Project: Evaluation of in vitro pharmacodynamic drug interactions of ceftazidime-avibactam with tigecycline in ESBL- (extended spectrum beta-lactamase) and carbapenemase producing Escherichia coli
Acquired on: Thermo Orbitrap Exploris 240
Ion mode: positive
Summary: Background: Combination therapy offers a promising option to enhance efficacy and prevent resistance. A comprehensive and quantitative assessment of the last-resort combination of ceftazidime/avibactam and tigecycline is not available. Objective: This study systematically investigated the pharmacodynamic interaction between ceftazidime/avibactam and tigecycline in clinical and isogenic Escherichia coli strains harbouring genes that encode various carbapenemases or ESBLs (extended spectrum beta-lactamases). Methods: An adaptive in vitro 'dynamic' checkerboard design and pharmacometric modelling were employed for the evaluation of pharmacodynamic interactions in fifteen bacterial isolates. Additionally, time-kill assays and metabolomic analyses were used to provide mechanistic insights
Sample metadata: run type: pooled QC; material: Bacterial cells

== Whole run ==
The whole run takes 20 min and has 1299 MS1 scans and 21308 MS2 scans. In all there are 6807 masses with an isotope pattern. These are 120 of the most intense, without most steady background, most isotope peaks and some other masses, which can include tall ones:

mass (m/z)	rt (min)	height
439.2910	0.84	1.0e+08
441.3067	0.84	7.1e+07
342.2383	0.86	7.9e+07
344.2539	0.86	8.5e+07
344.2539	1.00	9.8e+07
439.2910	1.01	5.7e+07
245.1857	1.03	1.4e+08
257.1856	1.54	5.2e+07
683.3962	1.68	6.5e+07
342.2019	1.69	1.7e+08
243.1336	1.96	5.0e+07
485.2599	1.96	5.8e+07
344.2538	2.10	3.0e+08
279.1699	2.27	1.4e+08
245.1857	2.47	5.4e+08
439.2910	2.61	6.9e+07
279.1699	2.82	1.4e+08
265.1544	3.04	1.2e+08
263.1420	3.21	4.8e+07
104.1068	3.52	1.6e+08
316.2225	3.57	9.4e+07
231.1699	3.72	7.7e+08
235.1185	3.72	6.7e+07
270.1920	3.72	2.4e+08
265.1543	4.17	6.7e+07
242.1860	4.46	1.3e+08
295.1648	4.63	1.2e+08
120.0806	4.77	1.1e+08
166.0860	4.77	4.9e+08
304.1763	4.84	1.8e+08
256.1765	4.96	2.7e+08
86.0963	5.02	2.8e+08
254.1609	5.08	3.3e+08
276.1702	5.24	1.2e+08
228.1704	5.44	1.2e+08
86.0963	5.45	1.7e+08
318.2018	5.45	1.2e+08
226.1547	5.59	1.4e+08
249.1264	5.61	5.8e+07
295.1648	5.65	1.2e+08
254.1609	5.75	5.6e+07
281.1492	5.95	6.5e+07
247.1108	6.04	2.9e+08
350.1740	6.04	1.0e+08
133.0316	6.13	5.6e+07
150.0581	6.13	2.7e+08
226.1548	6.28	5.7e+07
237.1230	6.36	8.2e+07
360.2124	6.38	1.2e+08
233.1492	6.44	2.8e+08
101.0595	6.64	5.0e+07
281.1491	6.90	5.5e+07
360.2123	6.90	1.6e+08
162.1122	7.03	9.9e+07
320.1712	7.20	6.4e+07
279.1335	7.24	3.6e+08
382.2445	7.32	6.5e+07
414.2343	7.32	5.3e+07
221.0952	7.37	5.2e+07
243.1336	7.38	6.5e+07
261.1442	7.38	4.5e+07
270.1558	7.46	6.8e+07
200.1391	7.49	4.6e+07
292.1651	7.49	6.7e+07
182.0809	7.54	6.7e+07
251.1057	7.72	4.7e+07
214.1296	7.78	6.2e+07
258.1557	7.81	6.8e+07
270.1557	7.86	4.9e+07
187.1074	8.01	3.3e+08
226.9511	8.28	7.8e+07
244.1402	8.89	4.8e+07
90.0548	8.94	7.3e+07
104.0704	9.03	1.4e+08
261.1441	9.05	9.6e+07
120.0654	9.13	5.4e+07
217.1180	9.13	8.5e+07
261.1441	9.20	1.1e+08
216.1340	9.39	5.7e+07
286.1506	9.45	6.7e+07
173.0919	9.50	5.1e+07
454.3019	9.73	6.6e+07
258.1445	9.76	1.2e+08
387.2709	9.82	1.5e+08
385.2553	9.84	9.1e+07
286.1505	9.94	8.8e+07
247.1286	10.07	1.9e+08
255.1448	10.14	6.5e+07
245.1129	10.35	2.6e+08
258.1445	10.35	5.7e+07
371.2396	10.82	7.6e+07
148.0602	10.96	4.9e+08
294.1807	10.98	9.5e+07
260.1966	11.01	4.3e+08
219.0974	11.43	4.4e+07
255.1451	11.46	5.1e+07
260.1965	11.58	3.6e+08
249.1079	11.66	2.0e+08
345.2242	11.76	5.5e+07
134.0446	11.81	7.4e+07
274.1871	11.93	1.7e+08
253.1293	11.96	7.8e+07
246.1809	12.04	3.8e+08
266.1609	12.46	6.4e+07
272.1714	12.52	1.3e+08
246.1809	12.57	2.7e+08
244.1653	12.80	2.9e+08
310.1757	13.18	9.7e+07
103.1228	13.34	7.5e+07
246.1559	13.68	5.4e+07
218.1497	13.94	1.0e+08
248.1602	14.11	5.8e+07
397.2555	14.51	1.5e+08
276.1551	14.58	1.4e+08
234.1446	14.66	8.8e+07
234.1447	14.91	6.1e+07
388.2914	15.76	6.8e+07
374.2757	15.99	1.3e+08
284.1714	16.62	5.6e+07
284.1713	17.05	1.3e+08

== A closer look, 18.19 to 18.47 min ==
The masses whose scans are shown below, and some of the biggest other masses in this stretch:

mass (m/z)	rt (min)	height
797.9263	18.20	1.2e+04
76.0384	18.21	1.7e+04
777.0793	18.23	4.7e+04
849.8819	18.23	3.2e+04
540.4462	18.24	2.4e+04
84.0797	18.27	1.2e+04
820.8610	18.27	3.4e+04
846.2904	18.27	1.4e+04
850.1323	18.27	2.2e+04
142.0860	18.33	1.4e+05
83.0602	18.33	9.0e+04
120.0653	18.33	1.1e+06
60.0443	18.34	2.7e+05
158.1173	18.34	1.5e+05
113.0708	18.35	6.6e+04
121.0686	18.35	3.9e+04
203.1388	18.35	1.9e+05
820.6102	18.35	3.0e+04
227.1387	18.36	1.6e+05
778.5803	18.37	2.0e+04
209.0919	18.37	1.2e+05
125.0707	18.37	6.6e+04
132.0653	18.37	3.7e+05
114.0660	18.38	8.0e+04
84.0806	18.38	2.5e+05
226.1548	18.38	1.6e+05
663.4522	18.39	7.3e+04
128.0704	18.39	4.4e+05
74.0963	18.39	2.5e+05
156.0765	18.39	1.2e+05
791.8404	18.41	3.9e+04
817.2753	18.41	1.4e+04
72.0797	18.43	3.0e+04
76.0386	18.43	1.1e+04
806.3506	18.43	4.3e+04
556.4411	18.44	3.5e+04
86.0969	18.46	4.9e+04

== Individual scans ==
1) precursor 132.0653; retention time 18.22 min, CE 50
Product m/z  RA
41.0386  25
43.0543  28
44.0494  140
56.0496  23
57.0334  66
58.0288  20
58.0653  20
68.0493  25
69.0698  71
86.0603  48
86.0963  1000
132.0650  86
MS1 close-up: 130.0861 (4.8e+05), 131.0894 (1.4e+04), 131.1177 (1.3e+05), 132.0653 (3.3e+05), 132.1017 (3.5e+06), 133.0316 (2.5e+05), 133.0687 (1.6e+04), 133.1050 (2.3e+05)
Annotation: The ion is C5H10NO3+. Much of the strong signal is not assigned to this ion. The spectrum may be mixed.

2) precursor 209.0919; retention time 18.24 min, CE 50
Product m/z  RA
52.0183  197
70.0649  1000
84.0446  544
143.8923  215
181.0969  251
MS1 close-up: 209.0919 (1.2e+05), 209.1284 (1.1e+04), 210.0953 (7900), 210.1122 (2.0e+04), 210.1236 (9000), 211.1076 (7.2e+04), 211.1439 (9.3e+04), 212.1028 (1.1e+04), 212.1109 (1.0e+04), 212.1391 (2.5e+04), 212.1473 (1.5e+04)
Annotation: The ion is C10H13N2O3+. Estimated probability 0.96. Likely class: Carboxylic acids and derivatives.
Assigned peaks: m/z 52.0183 C3H2N+; m/z 70.0649 C4H8N+; m/z 84.0446 C4H6NO+; m/z 181.0969 C9H13N2O2+ loss of CO
Structure candidates for C10H14N2O4 [M+H-H2O]+, most likely first: PyroGlu-Pro, O=C1CCC(C(=O)N2CCCC2C(=O)O)N1: 0.15; other: 0.85

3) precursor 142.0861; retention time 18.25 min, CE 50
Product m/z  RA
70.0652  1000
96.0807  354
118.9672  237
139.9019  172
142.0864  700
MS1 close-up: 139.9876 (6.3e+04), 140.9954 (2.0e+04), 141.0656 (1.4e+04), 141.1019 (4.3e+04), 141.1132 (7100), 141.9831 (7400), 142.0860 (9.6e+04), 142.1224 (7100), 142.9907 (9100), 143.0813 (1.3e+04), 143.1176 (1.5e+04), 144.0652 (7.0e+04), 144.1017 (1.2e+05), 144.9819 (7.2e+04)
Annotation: The ion is C7H12NO2+. Estimated probability 1.00.
Assigned peaks: m/z 70.0652 C4H8N+ loss of C3H4O2; m/z 96.0807 C6H10N+ loss of CH2O2; m/z 142.0864 precursor

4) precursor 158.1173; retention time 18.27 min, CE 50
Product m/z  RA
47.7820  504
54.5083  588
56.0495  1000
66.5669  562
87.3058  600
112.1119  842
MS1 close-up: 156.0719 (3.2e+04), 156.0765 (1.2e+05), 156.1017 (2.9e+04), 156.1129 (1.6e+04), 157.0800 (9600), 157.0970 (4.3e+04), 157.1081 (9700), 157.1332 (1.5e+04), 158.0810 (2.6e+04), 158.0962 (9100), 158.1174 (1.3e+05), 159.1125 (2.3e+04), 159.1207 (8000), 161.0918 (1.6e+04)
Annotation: The ion is C8H16NO2+. This scan alone may not settle the call. Much of the strong signal is not assigned to this ion.

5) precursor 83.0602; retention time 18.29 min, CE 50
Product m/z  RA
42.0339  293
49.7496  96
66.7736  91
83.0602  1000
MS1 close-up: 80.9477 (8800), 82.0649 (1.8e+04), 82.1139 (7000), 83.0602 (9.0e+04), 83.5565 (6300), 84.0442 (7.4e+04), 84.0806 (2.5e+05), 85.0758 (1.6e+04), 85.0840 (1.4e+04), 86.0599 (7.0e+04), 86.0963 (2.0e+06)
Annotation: The ion is C4H7N2+. This scan alone may not settle the call. Estimated probability 0.97.
Assigned peaks: m/z 42.0339 C2H4N+ loss of C2H3N; m/z 83.0602 precursor

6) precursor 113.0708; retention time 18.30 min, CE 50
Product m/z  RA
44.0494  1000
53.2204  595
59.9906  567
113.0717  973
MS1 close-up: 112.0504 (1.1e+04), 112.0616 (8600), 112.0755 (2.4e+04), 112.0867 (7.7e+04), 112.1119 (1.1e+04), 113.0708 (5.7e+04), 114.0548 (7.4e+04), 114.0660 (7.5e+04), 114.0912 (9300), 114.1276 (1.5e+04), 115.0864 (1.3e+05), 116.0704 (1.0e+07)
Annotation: The ion is C5H9N2O+. This scan alone may not settle the call.

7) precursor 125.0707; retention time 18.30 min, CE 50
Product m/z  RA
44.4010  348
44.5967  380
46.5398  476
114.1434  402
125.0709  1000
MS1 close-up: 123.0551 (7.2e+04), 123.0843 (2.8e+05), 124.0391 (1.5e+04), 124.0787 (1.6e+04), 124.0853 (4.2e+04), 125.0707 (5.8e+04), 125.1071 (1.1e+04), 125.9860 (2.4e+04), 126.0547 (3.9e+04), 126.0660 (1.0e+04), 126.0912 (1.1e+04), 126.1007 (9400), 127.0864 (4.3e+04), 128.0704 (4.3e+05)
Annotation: Best ion formula, uncertain: C6H9N2O+. Possibly formed in the source. Much of the strong signal is not assigned to this ion.

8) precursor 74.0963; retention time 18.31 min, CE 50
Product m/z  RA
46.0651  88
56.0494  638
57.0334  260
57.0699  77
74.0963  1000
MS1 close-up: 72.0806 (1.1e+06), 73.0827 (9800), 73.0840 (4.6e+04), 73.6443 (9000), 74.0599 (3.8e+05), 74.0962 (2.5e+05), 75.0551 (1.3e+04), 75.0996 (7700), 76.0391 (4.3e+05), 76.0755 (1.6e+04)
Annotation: Ion C4H12N+, likely [M+H]+ of C4H11N; structure open. The spectrum may be mixed.

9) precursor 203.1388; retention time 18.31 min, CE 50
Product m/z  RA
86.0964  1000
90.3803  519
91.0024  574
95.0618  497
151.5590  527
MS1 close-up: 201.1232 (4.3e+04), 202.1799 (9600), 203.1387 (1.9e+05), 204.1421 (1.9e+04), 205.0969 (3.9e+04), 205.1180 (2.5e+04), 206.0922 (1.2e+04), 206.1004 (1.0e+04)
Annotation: The ion is C9H19N2O3+. Much of the strong signal is not assigned to this ion.

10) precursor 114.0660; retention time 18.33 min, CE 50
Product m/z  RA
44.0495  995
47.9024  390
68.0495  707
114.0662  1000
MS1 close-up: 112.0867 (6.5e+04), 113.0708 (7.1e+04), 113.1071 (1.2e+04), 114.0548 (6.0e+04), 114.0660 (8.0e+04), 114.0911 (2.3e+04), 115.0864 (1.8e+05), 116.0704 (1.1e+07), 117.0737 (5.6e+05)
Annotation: Ion C4H8N3O+, likely [M+H]+ of C4H7N3O; structure open. The spectrum may be mixed.

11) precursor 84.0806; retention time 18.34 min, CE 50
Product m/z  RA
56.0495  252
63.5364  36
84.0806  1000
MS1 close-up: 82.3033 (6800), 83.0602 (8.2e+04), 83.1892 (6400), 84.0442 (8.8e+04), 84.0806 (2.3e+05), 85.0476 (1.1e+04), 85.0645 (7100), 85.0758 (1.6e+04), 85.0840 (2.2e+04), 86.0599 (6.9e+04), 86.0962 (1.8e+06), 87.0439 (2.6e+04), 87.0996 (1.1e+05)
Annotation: The ion is C5H10N+. This scan alone may not settle the call. Estimated probability 0.98.
Assigned peaks: m/z 56.0495 C3H6N+ loss of C2H4; m/z 84.0806 precursor

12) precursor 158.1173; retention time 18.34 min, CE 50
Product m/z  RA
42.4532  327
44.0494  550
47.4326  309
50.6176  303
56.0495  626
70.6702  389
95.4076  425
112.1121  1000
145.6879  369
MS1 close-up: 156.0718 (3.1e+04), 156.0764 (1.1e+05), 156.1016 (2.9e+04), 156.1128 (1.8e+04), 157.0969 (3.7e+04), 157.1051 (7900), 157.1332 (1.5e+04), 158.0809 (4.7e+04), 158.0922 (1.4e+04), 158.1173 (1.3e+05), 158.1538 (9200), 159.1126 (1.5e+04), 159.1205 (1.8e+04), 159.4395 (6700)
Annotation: Ion C8H16NO2+, likely [M+H]+ of C8H15NO2; structure open. Estimated probability 0.76. Likely class: Carboxylic acids and derivatives.
Assigned peaks: m/z 44.0494 C2H6N+; m/z 56.0495 C3H6N+; m/z 112.1121 C7H14N+ loss of CH2O2

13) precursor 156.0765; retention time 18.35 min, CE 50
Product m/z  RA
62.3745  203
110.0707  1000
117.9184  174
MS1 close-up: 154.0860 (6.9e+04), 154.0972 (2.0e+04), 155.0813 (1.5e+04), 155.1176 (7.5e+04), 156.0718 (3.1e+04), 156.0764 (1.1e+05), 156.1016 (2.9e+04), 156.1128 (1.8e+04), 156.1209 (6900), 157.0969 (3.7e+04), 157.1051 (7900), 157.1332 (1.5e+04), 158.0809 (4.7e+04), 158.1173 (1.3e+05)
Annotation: Ion C6H10N3O2+, likely [M+H]+ of C6H9N3O2; structure open. This scan alone may not settle the call. Estimated probability 0.78.
Assigned peaks: m/z 110.0707 C5H8N3+ loss of CH2O2
Structure candidates for C6H9N3O2 [M+H]+, most likely first: histidine, NC(Cc1c[nH]cn1)C(=O)O: 0.33; other: 0.67

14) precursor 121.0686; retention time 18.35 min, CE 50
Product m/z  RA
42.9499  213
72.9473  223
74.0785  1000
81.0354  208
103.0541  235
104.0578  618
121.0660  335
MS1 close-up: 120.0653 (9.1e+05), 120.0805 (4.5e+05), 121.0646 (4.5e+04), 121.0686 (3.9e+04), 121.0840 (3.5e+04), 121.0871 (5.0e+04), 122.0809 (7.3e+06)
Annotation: Best ion formula, uncertain: C4H10NO3+. The selected precursor is its M+1 isotope peak. The spectrum may be mixed.

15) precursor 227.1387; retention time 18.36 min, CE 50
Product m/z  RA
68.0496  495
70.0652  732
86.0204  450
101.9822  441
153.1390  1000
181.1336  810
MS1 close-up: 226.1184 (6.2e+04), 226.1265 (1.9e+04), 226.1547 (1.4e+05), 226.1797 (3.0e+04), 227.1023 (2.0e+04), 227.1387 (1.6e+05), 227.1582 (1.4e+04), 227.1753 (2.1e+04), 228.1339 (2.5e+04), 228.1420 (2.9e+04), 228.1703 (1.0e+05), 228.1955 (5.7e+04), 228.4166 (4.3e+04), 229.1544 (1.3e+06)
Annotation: Ion C11H19N2O3+, likely [M+H]+ of C11H18N2O3; structure open. Estimated probability 0.92. Likely class: Carboxylic acids and derivatives.
Assigned peaks: m/z 68.0496 C4H6N+; m/z 70.0652 C4H8N+; m/z 153.1390 C9H17N2+ loss of C2H2O3; m/z 181.1336 C10H17N2O+ loss of CH2O2

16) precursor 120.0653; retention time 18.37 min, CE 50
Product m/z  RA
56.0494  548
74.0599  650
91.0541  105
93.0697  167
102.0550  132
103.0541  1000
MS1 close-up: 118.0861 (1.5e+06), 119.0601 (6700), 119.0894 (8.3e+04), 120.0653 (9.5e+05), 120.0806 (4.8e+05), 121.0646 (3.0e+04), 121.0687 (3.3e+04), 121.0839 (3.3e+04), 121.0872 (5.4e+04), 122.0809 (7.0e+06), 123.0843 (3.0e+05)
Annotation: The ion is C4H10NO3+. Estimated probability 1.00.
Assigned peaks: m/z 56.0494 C3H6N+ loss of CH2O2 + H2O; m/z 74.0599 C3H8NO+ loss of CH2O2; m/z 102.0550 C4H8NO2+ loss of H2O

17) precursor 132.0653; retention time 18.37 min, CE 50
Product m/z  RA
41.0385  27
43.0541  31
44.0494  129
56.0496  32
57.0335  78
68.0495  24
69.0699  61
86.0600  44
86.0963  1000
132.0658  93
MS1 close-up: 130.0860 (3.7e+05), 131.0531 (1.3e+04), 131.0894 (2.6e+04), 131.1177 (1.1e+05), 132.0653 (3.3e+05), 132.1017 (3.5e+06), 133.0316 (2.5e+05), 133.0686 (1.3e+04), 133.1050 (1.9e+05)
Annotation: The ion is C5H10NO3+. Much of the strong signal is not assigned to this ion. The spectrum may be mixed.

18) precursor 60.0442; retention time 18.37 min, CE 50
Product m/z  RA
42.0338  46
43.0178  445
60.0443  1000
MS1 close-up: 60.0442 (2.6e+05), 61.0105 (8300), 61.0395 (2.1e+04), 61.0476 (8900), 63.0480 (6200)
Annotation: [M+H]+ of C2H5NO; a weak lead is Acetamide, CC(N)=O or something close to it. Estimated probability 0.52. Likely class: Carboximidic acids and derivatives.
Assigned peaks: m/z 42.0338 C2H4N+ loss of H2O; m/z 43.0178 C2H3O+ loss of NH3; m/z 60.0443 precursor
Structure candidates for C2H5NO [M+H]+, most likely first: Acetamide, CC(N)=O: 0.48; other: 0.52

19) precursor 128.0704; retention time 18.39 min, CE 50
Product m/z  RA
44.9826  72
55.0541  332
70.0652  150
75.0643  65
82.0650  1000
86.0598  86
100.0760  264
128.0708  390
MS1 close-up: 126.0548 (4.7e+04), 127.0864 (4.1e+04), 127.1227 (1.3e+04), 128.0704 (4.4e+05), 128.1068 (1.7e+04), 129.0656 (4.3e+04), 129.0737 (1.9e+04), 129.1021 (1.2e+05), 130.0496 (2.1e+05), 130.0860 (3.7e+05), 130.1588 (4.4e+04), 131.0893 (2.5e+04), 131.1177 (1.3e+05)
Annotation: The ion is C6H10NO2+. Estimated probability 1.00.
Assigned peaks: m/z 55.0541 C4H7+ loss of C2H3NO2; m/z 70.0652 C4H8N+ loss of C2H2O2; m/z 82.0650 C5H8N+ loss of CH2O2; m/z 86.0598 C4H8NO+ loss of C2H2O; m/z 100.0760 C5H10NO+ loss of CO; m/z 128.0708 precursor

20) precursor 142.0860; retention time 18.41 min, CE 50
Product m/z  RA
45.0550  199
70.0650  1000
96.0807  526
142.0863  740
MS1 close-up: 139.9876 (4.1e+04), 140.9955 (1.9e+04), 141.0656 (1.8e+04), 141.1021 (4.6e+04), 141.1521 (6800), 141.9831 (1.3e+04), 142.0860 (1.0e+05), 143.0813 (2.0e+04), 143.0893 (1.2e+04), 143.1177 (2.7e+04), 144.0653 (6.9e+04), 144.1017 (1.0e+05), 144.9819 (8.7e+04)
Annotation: The ion is C7H12NO2+. Estimated probability 1.00.
Assigned peaks: m/z 70.0650 C4H8N+ loss of C3H4O2; m/z 96.0807 C6H10N+ loss of CH2O2; m/z 142.0863 precursor

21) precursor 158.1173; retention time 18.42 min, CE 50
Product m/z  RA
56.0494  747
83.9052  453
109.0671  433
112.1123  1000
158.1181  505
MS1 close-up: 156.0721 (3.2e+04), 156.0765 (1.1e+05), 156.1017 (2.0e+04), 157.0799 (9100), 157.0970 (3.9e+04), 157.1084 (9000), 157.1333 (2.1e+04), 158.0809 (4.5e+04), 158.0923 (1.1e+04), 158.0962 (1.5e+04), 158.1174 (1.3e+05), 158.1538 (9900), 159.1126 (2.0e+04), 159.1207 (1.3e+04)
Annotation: Ion C8H16NO2+, likely [M+H]+ of C8H15NO2; structure open. Estimated probability 0.79.
Assigned peaks: m/z 56.0494 C3H6N+; m/z 112.1123 C7H14N+ loss of CH2O2; m/z 158.1181 precursor

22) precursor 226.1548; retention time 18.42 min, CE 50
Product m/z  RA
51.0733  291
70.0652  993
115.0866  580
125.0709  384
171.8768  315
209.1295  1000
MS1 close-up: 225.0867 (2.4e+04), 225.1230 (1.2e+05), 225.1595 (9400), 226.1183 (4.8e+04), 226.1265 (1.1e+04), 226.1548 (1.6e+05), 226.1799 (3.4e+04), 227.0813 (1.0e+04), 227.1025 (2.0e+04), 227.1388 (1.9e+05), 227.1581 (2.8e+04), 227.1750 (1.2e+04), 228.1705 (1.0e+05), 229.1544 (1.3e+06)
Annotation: The ion is C11H20N3O2+. Estimated probability 0.91. Likely class: Carboxylic acids and derivatives.
Assigned peaks: m/z 70.0652 C4H8N+; m/z 115.0866 C5H11N2O+; m/z 125.0709 C6H9N2O+

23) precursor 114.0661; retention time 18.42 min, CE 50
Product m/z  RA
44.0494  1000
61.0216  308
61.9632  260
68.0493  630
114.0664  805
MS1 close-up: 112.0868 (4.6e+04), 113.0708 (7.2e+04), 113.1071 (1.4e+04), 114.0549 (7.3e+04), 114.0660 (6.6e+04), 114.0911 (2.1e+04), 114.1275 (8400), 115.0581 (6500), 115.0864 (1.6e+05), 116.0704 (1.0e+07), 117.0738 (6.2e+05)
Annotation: Ion C4H8N3O+, likely [M+H]+ of C4H7N3O; structure open. The spectrum may be mixed.

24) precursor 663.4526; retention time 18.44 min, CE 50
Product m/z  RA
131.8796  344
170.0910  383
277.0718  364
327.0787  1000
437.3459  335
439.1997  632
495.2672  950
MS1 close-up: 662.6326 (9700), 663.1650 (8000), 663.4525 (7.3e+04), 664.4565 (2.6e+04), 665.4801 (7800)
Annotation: The ion is C42H64O4P+. This scan alone may not settle the call.

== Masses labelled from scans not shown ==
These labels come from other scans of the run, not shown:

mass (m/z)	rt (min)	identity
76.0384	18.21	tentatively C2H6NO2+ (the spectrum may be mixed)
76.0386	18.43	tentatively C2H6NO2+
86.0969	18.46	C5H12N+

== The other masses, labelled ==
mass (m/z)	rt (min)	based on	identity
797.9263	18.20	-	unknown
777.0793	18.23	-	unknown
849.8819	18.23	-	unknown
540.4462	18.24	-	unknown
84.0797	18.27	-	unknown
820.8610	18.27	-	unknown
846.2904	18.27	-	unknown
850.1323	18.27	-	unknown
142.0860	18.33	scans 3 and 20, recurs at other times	C7H12NO2+ (perhaps background, or a peak's tail)
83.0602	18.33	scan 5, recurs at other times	probably C4H7N2+ (perhaps background, or a peak's tail)
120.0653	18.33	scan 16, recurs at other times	C4H10NO3+ (perhaps background, or a peak's tail)
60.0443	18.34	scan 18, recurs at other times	tentatively Acetamide or an isomer, C2H5NO [M+H]+ (perhaps background, or a peak's tail)
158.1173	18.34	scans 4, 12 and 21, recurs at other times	probably C8H15NO2 [M+H]+ (perhaps background, or a peak's tail)
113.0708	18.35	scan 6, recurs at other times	probably C5H9N2O+ (perhaps background, or a peak's tail)
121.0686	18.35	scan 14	perhaps an isotope peak of C4H10NO3+
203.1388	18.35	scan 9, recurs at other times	probably C9H19N2O3+ (the spectrum may be mixed) (perhaps background, or a peak's tail)
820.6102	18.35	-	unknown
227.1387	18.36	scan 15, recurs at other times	probably C11H18N2O3 [M+H]+ (perhaps background, or a peak's tail)
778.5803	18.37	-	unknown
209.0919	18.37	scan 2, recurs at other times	C10H13N2O3+ (perhaps background, or a peak's tail)
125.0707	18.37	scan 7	tentatively C6H9N2O+ (the spectrum may be mixed)
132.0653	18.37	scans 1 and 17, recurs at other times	probably C5H10NO3+ (the spectrum may be mixed) (perhaps background, or a peak's tail)
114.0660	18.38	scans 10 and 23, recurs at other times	probably C4H7N3O [M+H]+ (the spectrum may be mixed) (perhaps background, or a peak's tail)
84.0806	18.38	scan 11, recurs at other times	probably C5H10N+ (perhaps background, or a peak's tail)
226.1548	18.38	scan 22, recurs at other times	C11H20N3O2+ (perhaps background, or a peak's tail)
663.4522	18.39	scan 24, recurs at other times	probably C42H64O4P+ (perhaps background, or a peak's tail)
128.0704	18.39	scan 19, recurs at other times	C6H10NO2+ (perhaps background, or a peak's tail)
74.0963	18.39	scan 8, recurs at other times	probably C4H11N [M+H]+ (the spectrum may be mixed) (perhaps background, or a peak's tail)
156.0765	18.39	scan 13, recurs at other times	probably C6H9N3O2 [M+H]+ (perhaps background, or a peak's tail)
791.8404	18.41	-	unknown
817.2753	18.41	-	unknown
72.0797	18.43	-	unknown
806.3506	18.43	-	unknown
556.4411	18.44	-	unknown